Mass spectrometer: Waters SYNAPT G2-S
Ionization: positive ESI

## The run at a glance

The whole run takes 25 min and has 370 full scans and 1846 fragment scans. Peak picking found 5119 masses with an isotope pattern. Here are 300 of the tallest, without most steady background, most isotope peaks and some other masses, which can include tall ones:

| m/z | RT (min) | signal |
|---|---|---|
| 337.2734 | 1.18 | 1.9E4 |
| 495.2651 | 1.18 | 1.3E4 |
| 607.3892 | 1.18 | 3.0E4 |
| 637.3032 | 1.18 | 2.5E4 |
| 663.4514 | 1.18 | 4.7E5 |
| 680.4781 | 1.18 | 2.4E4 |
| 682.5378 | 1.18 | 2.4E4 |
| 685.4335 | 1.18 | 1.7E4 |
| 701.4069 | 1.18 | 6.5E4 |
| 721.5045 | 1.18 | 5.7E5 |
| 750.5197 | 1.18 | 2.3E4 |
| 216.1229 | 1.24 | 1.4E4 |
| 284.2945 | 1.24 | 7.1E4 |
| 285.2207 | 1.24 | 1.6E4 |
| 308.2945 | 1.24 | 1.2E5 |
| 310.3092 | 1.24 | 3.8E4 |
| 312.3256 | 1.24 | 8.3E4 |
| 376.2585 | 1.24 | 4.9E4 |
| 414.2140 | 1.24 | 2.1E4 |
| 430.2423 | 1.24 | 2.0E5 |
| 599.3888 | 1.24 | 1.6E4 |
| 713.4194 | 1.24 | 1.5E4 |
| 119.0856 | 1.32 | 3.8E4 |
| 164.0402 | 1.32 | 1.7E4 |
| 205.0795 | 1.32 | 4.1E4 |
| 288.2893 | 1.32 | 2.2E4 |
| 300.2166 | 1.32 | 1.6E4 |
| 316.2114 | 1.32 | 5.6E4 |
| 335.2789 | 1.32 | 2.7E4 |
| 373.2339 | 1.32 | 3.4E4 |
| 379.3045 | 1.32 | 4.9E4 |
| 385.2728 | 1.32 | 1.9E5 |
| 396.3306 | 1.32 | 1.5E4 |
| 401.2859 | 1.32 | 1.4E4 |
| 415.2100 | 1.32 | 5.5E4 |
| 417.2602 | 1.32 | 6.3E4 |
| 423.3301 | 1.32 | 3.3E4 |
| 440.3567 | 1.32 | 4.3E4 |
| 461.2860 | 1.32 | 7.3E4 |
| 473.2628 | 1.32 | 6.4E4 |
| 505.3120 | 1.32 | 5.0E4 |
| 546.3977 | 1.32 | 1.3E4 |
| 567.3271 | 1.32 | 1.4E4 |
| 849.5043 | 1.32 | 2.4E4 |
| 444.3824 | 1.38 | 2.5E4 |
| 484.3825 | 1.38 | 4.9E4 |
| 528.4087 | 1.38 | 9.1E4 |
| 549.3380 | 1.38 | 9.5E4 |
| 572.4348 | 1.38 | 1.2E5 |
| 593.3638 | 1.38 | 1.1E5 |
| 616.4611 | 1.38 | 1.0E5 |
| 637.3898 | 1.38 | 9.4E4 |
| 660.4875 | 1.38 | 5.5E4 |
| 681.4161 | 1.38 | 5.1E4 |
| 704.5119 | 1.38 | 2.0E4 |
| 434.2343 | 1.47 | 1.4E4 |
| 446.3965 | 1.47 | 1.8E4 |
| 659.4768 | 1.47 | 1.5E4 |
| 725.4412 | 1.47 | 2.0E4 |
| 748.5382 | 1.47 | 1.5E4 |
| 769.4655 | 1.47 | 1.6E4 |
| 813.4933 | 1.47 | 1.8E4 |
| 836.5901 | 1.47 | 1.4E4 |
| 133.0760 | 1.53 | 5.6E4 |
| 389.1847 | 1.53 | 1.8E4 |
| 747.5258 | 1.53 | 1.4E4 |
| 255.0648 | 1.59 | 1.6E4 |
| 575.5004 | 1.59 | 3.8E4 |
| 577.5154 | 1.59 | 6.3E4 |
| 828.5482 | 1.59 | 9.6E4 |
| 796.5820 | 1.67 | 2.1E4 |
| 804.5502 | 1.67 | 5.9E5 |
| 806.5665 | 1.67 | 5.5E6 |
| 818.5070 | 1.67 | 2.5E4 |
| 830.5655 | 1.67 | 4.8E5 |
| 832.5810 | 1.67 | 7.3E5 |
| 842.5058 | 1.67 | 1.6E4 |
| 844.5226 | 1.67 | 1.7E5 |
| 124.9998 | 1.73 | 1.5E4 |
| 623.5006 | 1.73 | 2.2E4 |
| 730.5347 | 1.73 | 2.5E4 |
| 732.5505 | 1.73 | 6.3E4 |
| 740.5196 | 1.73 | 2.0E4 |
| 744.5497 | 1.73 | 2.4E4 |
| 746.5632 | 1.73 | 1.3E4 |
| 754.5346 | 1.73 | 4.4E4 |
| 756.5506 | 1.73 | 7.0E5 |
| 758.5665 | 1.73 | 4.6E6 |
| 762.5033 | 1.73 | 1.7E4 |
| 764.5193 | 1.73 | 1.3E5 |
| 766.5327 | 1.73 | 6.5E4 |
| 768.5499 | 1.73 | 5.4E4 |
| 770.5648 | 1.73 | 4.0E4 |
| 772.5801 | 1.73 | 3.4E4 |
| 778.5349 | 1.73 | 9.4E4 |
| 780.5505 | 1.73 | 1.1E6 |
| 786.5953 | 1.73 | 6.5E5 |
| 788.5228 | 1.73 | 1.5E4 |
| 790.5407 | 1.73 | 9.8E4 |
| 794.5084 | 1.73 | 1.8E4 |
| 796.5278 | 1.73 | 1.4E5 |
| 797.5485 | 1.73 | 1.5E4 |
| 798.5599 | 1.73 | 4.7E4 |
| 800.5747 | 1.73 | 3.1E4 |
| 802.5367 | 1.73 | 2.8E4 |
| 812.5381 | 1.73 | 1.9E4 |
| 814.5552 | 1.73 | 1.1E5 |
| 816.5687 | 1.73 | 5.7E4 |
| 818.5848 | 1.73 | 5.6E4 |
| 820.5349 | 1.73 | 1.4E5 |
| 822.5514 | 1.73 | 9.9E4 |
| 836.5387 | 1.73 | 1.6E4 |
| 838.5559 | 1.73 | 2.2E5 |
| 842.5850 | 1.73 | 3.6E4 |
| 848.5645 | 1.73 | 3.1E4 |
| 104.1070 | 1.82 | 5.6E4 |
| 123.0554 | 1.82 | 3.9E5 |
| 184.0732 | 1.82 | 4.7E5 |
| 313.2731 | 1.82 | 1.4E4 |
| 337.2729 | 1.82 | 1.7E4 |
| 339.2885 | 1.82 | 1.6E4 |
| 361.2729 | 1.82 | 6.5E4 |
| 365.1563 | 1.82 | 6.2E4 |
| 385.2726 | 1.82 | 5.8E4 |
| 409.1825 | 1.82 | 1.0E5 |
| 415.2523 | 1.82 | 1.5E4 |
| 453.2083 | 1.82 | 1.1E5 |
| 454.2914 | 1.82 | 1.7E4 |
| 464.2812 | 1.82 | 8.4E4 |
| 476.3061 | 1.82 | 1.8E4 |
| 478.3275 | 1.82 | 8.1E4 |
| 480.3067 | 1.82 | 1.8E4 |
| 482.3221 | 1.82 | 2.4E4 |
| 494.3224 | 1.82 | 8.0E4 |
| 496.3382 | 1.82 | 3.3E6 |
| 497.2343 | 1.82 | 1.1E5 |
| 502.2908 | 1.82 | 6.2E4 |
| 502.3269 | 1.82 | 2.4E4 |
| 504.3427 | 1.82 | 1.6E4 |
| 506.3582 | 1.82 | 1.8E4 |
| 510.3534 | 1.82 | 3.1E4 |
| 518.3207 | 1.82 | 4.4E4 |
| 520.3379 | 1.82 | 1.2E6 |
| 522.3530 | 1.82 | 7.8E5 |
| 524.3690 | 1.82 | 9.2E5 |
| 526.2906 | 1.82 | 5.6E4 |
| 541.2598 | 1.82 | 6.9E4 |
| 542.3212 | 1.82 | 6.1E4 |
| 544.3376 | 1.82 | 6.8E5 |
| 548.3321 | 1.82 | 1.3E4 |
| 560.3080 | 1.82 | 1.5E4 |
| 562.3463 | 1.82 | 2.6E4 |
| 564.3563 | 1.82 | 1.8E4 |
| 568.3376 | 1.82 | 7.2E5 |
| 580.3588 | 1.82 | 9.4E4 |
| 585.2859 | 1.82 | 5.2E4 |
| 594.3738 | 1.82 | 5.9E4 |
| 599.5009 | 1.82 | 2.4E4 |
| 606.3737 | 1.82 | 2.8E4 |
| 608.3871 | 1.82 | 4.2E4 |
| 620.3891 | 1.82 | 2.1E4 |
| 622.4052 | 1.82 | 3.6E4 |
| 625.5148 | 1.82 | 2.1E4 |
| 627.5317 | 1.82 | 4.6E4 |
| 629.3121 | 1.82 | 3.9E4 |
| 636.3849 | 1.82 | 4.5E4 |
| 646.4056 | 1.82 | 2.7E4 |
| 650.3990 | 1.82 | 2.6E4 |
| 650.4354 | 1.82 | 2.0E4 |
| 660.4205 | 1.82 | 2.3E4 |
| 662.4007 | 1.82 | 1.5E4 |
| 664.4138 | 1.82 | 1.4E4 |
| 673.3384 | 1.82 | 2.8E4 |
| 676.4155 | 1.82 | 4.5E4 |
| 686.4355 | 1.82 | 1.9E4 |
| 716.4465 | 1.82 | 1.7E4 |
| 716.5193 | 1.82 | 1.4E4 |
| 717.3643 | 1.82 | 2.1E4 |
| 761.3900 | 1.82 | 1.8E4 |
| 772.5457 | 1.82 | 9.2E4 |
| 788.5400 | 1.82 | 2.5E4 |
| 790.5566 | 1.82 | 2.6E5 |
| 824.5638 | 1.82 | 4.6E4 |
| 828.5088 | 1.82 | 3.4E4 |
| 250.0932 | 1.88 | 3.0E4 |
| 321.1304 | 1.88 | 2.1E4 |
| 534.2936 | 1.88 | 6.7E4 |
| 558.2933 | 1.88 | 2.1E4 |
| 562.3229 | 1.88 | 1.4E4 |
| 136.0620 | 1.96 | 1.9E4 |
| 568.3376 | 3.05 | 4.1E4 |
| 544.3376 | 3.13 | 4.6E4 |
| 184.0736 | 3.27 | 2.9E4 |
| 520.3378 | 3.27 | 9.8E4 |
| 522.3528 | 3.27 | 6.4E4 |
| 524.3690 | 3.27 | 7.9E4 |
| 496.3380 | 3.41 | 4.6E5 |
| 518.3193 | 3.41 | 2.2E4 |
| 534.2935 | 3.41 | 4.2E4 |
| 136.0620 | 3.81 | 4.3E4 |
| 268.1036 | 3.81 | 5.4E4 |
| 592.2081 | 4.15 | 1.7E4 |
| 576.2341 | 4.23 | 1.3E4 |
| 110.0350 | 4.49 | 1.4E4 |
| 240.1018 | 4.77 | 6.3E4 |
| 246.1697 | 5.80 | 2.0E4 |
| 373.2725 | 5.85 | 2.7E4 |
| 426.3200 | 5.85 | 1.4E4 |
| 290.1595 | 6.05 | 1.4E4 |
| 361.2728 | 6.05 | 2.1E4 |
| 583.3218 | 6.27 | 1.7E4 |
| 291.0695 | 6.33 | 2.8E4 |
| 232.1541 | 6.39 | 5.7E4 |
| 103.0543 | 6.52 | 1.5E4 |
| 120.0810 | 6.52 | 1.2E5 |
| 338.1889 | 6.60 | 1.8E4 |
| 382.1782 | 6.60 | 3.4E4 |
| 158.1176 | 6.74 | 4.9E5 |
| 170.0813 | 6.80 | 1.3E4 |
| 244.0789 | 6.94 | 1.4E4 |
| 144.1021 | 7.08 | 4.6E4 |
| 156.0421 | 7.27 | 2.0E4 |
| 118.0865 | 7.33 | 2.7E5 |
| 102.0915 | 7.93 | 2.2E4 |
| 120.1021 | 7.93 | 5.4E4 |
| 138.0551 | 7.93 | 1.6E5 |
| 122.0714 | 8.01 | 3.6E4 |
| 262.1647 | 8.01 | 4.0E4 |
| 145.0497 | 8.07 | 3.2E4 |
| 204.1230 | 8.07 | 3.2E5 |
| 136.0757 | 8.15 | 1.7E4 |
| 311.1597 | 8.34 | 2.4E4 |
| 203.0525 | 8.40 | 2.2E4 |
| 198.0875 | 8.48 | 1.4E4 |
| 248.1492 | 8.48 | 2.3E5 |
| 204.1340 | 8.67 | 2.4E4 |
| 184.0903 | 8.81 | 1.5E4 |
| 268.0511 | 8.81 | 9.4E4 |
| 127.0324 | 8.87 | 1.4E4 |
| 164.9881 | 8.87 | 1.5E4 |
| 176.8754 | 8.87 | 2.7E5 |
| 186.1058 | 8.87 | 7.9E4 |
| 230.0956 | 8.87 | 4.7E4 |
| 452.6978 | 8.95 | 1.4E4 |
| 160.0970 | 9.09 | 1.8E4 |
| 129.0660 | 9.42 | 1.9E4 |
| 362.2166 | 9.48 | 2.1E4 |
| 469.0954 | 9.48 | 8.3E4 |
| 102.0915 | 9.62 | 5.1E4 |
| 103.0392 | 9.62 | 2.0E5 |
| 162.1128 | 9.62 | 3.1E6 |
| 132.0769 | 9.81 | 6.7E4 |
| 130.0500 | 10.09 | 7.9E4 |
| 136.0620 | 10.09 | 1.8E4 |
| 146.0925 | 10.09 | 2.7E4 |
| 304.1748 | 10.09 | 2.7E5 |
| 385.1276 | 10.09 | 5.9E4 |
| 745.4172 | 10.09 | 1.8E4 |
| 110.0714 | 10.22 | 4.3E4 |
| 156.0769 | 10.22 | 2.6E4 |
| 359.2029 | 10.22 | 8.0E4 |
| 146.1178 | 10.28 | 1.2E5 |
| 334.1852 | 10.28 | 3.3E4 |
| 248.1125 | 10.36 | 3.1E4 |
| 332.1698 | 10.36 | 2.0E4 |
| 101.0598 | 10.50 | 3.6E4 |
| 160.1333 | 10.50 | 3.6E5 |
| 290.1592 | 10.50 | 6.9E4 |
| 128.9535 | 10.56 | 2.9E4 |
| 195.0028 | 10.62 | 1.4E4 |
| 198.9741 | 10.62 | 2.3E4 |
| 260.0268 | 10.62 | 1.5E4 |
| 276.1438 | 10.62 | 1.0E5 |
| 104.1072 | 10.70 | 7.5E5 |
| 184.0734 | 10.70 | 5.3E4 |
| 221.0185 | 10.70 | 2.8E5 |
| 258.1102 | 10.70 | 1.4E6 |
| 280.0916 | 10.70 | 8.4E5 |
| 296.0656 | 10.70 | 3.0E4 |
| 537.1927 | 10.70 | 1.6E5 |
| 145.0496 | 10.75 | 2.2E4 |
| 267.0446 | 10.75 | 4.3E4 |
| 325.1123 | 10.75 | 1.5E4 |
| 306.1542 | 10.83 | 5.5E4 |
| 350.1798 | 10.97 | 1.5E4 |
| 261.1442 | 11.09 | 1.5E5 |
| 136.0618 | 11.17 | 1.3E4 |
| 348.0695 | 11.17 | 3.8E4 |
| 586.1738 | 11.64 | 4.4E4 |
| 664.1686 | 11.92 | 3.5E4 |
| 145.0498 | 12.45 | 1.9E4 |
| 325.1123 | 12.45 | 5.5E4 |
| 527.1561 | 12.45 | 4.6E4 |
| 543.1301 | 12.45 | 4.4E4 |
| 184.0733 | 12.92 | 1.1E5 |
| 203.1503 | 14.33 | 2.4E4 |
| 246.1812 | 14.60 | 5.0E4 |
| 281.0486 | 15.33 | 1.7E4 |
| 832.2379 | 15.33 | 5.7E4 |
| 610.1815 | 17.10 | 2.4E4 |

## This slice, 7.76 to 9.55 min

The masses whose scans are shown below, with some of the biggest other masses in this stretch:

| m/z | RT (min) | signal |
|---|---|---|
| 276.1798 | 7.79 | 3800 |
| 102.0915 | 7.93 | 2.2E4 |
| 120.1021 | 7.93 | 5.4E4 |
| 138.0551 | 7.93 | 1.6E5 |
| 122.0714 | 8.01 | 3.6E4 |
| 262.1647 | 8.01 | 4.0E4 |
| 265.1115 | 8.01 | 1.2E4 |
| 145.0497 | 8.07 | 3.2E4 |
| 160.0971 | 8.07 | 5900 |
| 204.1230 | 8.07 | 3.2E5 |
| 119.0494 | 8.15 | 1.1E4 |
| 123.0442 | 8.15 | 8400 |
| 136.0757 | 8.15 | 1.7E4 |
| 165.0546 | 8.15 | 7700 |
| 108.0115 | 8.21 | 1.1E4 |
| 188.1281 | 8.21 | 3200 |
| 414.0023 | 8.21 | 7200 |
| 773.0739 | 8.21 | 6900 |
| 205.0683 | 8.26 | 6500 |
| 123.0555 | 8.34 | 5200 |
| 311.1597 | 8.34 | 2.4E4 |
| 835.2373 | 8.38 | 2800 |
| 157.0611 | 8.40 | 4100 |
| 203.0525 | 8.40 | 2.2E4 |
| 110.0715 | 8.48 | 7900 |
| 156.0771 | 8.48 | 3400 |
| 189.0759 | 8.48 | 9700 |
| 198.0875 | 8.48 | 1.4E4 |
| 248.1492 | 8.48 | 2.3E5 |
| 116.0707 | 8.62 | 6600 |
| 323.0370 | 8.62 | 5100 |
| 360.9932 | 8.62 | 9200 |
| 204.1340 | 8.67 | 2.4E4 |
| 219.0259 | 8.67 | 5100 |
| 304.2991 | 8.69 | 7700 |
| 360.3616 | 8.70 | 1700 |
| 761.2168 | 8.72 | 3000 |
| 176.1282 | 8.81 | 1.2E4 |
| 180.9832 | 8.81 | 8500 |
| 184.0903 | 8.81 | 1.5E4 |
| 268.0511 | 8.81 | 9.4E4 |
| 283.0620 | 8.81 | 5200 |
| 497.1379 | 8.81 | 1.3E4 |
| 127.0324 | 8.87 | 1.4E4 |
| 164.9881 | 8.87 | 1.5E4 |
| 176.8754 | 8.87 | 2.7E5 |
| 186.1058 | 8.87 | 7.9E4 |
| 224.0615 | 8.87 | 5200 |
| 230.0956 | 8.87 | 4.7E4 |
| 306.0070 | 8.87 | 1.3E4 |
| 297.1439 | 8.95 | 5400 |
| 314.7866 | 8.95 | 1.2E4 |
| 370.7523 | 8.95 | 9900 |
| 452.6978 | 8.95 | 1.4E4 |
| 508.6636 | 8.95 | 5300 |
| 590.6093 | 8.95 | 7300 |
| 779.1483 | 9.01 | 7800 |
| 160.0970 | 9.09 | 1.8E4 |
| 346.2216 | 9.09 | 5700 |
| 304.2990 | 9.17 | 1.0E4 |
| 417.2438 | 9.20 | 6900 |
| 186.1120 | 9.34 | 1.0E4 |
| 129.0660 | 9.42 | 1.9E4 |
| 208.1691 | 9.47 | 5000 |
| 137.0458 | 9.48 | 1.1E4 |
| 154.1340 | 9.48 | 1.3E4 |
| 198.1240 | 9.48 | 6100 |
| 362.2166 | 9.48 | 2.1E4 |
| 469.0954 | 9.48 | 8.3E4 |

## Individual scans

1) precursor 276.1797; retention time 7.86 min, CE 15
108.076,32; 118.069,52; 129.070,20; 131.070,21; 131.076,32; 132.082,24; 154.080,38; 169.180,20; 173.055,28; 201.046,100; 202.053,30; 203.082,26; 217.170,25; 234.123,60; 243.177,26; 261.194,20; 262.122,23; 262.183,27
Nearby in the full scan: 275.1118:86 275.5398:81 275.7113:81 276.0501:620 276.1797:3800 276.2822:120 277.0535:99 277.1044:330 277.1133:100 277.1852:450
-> By mass alone: 132.082 C9H10N+, 129.070 C10H9+. No confident formula. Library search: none.

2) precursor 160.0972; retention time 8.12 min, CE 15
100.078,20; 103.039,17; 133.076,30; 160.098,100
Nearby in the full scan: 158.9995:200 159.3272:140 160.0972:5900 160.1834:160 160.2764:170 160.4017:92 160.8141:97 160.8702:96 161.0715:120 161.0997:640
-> Tentative composition C7H14NO3+.

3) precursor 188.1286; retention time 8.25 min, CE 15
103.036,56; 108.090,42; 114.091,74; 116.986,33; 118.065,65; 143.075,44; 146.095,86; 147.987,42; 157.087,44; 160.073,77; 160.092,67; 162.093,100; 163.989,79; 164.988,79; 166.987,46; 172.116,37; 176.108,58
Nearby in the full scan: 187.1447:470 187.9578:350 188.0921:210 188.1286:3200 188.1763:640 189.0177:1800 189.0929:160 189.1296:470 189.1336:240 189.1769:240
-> Tentative composition C9H18NO3+. A better scan would help confirm this. Much of the strong signal is not assigned to this ion.

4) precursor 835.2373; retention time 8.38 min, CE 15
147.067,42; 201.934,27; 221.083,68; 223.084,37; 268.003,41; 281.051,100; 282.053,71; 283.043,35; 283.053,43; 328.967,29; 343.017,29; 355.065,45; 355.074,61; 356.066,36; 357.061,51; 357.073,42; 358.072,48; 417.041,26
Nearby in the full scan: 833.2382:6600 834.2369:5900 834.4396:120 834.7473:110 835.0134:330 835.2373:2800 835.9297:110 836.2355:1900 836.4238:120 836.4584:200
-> Likely siloxane background ion. A better scan would help confirm this.

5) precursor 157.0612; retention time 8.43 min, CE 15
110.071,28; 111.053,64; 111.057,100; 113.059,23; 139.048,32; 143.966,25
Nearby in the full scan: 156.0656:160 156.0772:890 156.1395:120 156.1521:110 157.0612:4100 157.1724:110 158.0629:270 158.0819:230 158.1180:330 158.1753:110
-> The ion is C6H9N2O3+. A better scan would help confirm this.

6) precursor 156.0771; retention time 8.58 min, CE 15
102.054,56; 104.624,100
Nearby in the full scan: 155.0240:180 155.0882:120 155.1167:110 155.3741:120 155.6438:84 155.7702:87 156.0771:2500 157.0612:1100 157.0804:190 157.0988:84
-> Tentative composition C6H10N3O2+. A better scan would help confirm this. Much of the strong signal is not assigned to this ion.

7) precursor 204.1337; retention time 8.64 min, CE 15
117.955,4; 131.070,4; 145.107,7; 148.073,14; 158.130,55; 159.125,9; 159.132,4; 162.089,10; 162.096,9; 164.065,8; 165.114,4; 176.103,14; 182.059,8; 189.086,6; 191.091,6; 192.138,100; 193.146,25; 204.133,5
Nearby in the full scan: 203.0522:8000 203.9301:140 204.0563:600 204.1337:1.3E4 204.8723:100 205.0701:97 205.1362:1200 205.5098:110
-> The ion is C8H18N3O3+. A better scan would help confirm this. Much of the strong signal is not assigned to this ion.

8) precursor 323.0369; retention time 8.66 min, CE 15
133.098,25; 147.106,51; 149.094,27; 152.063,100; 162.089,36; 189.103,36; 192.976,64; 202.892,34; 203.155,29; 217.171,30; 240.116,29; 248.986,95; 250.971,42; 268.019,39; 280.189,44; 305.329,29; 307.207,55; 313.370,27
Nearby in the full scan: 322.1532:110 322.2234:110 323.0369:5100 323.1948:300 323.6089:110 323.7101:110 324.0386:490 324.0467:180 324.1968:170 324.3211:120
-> No confident formula. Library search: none.

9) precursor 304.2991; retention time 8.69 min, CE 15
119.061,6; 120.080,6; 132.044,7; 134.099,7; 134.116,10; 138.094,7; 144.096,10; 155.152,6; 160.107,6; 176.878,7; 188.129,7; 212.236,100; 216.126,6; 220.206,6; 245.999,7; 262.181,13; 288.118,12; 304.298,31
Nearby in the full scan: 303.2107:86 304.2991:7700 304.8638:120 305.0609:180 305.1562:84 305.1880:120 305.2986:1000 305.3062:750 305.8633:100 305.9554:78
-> Tentatively Benzododecinium, CCCCCCCCCCCC[N+](C)(C)Cc1ccccc1 or a related isomer (C21H38N, [M]+). Likely class: Benzene and substituted derivatives.
Annotated peaks: 304.298 precursor; 220.206 C15H26N+ loss of C6H12; 212.236 C14H30N+ loss of C7H8

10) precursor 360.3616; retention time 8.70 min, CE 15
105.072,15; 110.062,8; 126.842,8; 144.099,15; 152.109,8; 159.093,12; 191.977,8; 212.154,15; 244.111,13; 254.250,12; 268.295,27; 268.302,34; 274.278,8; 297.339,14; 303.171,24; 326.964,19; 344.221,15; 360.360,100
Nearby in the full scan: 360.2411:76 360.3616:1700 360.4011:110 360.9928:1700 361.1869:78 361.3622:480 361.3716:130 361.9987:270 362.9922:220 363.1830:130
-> The ion is C25H46N+. Much of the strong signal is not assigned to this ion. The spectrum may be mixed.

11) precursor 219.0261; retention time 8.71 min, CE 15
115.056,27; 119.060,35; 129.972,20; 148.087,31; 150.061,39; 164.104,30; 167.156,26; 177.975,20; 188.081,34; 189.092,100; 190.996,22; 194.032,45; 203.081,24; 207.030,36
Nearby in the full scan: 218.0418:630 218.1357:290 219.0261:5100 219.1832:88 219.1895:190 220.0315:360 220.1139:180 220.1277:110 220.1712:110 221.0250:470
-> Losses from the precursor: C2H4 to 190.996. No confident formula. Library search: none.

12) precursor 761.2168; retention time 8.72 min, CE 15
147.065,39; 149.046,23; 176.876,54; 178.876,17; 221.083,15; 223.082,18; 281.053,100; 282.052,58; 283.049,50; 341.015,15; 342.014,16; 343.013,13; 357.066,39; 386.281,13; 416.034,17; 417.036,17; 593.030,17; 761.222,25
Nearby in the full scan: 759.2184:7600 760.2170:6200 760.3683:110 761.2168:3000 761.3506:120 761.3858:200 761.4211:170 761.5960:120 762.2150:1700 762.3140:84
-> Likely siloxane background ion. A better scan would help confirm this.

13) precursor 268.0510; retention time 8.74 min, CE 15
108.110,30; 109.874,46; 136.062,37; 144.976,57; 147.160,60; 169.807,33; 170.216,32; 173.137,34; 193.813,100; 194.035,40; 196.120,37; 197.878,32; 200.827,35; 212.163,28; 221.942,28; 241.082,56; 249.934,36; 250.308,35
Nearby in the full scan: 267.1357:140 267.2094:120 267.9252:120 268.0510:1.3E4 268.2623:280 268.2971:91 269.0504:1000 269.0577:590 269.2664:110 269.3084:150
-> Tentative composition C9H15KN3O2S+. This ion alone may not settle the call. Much of the strong signal is not assigned to this ion.

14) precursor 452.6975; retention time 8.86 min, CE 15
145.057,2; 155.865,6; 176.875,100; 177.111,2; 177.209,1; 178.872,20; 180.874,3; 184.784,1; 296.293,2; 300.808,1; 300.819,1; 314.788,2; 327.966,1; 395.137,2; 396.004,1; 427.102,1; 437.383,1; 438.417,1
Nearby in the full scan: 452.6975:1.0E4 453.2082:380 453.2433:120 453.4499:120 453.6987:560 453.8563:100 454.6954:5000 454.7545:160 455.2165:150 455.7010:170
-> Likely inorganic or metal-containing ion. A better scan would help confirm this.

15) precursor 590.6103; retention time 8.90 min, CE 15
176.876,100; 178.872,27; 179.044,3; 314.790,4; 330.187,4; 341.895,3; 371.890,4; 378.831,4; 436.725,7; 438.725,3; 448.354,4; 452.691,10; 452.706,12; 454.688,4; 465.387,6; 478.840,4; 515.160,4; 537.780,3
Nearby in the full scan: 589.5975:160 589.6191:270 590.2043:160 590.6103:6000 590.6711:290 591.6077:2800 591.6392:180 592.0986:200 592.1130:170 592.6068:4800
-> Likely inorganic or metal-containing ion. A better scan would help confirm this.

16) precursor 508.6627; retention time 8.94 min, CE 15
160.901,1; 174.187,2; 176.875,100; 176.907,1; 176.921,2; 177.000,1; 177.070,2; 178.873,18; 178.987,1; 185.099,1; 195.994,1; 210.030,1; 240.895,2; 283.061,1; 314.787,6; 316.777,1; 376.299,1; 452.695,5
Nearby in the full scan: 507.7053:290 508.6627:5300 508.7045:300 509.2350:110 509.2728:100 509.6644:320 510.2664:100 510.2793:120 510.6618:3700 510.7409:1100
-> Likely inorganic or metal-containing ion.

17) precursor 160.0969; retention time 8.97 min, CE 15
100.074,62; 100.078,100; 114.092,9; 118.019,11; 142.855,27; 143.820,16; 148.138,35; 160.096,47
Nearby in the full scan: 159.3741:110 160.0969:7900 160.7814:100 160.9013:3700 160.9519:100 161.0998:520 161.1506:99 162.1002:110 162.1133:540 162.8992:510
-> Tentative composition C7H14NO3+. Much of the strong signal is not assigned to this ion.

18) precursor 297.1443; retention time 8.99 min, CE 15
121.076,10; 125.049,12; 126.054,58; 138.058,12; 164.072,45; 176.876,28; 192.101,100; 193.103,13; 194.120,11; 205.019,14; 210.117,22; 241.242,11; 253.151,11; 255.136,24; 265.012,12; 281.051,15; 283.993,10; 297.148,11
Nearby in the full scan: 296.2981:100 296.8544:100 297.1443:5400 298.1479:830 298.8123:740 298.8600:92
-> Losses from the precursor: C2H2O to 255.136. By mass alone: 121.076 C7H9N2+. No confident formula. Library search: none.

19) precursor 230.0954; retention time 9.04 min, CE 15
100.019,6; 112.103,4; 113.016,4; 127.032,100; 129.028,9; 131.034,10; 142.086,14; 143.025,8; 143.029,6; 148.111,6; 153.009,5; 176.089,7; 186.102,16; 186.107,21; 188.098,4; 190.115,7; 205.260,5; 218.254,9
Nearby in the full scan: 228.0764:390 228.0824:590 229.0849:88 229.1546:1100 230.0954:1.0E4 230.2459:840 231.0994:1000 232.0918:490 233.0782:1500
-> This mass peaks at the same time as that of scan 13, and together they fit one molecule, C9H15N3O2S, as [M+K]+ there and [M+H]+ here. So this ion is probably C9H16N3O2S+.
Annotated peaks: 186.107 C8H16N3S+ loss of CO2; 142.086 C7H12NO2+ loss of C2H4N2S; 127.032 C5H7N2S+; 113.016 C4H5N2S+

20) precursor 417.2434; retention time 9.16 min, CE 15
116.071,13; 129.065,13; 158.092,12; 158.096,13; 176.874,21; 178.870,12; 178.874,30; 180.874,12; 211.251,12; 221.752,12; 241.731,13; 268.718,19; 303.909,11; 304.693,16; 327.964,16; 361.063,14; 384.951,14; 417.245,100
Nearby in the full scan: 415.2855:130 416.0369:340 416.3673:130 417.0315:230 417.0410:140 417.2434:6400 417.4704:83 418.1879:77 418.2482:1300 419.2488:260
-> The ion is C17H33N6O6+. A better scan would help confirm this. Much of the strong signal is not assigned to this ion.

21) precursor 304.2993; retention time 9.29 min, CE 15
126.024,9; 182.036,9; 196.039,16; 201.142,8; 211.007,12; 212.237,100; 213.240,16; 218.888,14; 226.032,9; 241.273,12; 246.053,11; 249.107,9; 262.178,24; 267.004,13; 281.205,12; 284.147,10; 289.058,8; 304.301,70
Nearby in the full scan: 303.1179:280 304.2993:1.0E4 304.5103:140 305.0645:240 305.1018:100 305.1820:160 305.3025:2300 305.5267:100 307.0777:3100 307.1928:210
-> Tentatively Benzododecinium, CCCCCCCCCCCC[N+](C)(C)Cc1ccccc1 or a related isomer (C21H38N, [M]+).

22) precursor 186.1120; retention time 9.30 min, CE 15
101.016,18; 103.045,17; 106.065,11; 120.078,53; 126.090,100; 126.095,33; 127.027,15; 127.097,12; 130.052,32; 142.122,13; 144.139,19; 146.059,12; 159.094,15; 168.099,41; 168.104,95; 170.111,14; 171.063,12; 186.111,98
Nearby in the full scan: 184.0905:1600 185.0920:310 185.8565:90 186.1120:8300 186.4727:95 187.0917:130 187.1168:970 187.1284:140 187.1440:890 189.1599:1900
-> Tentative composition C9H16NO3+.

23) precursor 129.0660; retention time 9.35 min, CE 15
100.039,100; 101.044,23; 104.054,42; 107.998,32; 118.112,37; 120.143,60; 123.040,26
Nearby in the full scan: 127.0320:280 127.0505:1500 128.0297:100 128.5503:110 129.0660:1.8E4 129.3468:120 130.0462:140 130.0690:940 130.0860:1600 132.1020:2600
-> Tentative composition C5H9N2O2+. Much of the strong signal is not assigned to this ion.

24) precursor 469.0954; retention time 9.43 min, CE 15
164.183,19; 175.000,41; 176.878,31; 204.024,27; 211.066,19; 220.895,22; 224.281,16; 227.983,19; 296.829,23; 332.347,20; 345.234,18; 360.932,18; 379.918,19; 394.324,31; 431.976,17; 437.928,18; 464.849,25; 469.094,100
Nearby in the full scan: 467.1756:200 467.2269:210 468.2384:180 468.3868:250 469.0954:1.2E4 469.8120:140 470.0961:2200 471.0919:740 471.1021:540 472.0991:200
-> Likely inorganic or metal-containing ion. A better scan would help confirm this.

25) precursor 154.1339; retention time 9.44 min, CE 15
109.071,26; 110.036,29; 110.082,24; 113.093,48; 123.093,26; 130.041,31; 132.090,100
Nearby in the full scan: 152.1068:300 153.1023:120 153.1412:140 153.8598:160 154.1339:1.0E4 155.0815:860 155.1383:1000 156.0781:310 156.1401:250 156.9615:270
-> Tentative composition C8H16N3+. A better scan would help confirm this. Much of the strong signal is not assigned to this ion.

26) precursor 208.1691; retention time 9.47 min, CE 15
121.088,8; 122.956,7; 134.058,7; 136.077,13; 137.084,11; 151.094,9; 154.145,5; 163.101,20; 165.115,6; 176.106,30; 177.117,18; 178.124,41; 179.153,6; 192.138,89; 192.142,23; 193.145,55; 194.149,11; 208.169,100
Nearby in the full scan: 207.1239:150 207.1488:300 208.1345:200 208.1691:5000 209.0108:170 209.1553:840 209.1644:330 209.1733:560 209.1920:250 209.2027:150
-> Tentative composition C13H22NO+.
Chance of each structure for C13H21NO [M+H]+: CC(C)(C)c1ccc(O)c(C(C)(C)C)n1 (in silico) (0.13); other (0.87)
Annotated peaks: 208.169 precursor; 193.145 C12H19NO+•; 192.138 C12H18NO+ loss of CH4; 178.124 C11H16NO+ loss of C2H6; 137.084 C8H11NO+•; 136.077 C8H10NO+ loss of C5H12

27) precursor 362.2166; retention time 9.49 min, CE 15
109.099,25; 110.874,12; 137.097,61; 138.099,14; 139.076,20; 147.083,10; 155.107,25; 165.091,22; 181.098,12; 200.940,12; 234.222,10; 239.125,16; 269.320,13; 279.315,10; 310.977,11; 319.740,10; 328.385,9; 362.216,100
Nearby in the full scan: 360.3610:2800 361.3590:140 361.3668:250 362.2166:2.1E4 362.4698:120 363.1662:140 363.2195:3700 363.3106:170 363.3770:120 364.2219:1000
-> By mass alone: 155.107 C9H15O2+. No confident formula. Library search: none.

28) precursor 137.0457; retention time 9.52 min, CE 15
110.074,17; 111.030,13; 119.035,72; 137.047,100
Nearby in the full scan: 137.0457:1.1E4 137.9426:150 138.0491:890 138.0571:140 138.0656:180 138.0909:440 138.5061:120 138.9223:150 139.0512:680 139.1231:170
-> Likely formula C5H4N4O ([M+H]+, ion C5H5N4O+).
Chance of each structure for C5H4N4O [M+H]+: Allopurinol, Oc1ncnc2n[nH]cc12 (0.34); 3-hydroxyimidazo[4,5-b]pyrazine, On1cnc2nccnc21 (0.04); 1-hydroxypyrazolo[3,4-d]pyridazine, On1ncc2cnncc21 (0.03); other (0.59)
Annotated peaks: 137.047 precursor; 119.035 C5H3N4+ loss of H2O

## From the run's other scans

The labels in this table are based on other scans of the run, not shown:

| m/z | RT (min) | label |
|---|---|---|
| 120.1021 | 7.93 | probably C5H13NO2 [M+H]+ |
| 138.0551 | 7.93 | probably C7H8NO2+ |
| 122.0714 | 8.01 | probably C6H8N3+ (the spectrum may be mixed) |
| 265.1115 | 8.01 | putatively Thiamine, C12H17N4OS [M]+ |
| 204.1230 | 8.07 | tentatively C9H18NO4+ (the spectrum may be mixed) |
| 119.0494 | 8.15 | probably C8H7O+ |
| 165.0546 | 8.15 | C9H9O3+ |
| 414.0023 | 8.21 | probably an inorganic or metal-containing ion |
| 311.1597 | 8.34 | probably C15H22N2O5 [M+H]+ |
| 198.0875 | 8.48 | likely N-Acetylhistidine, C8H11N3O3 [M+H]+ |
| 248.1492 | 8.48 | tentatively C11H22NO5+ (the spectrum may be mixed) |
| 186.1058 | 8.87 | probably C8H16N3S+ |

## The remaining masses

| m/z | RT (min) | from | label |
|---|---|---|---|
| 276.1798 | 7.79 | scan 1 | unknown |
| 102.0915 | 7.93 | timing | probably [M+H-H2O]+ of the molecule that gives 120.1021 (C5H13NO2) |
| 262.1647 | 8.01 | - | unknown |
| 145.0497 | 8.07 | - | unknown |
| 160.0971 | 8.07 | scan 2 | tentatively C7H14NO3+ |
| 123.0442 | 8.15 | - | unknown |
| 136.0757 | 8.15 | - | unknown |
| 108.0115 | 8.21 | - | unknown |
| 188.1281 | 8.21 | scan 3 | tentatively C9H18NO3+ (the spectrum may be mixed) |
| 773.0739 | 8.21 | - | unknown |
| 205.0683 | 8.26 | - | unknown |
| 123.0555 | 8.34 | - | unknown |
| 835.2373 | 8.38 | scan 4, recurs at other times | probably a siloxane background ion (perhaps background, or a peak's tail) |
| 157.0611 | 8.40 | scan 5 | probably C6H9N2O3+ |
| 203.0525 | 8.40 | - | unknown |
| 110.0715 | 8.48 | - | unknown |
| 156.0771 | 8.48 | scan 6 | tentatively C6H10N3O2+ (the spectrum may be mixed) |
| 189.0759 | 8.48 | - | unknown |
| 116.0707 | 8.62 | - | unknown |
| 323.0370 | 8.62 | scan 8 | unknown |
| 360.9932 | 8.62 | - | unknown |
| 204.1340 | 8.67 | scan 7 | probably C8H18N3O3+ (the spectrum may be mixed) |
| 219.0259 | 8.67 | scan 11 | unknown |
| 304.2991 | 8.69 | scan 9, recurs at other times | tentatively Benzododecinium or an isomer, C21H38N [M]+, usually a lab contaminant (perhaps background, or a peak's tail) |
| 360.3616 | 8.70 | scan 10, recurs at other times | probably C25H46N+ (the spectrum may be mixed) (perhaps background, or a peak's tail) |
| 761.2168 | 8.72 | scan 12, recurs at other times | probably a siloxane background ion (perhaps background, or a peak's tail) |
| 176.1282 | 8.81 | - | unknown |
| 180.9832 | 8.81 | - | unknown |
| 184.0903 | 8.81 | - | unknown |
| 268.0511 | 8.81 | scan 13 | tentatively C9H15KN3O2S+ (the spectrum may be mixed), which with 230.0956 and 497.1379 fits [M+K]+ of C9H15N3O2S |
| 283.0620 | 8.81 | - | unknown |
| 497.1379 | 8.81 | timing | probably [2M+K]+ of the molecule that gives 268.0511 (tentatively C9H15N3O2S) |
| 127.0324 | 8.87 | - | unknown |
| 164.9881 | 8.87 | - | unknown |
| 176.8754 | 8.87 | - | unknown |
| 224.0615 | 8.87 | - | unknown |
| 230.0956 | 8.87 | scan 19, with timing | probably [M+H]+ of the molecule that gives 268.0511 (tentatively C9H15N3O2S) |
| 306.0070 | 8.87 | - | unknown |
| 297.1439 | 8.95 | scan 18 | unknown |
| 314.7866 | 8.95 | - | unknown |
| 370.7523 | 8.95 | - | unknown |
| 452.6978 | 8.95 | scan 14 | probably an inorganic or metal-containing ion |
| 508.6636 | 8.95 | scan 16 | probably an inorganic or metal-containing ion |
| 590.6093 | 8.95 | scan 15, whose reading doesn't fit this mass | unknown |
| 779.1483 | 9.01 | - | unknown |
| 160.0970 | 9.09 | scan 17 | tentatively C7H14NO3+ (the spectrum may be mixed) |
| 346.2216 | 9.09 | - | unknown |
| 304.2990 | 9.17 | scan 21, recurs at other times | tentatively Benzododecinium or an isomer, C21H38N [M]+, usually a lab contaminant (perhaps background, or a peak's tail) |
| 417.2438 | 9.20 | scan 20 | probably C17H33N6O6+ (the spectrum may be mixed) |
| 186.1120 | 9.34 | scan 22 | tentatively C9H16NO3+ |
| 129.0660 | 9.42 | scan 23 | tentatively C5H9N2O2+ (the spectrum may be mixed) |
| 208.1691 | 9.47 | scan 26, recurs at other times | tentatively C13H22NO+ (perhaps background, or a peak's tail) |
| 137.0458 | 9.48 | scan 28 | probably C5H4N4O [M+H]+ |
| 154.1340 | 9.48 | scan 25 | tentatively C8H16N3+ (the spectrum may be mixed) |
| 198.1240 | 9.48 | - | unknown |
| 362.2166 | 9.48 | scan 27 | unknown |
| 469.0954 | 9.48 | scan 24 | probably an inorganic or metal-containing ion |

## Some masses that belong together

- At 7.93 min, 2 masses probably come from one molecule, C5H13NO2: 120.1021 [M+H]+ and 102.0915 [M+H-H2O]+.
- At 8.81 min, 3 masses probably come from one molecule, C9H15N3O2S: 268.0511 [M+K]+, 230.0956 [M+H]+ and 497.1379 [2M+K]+.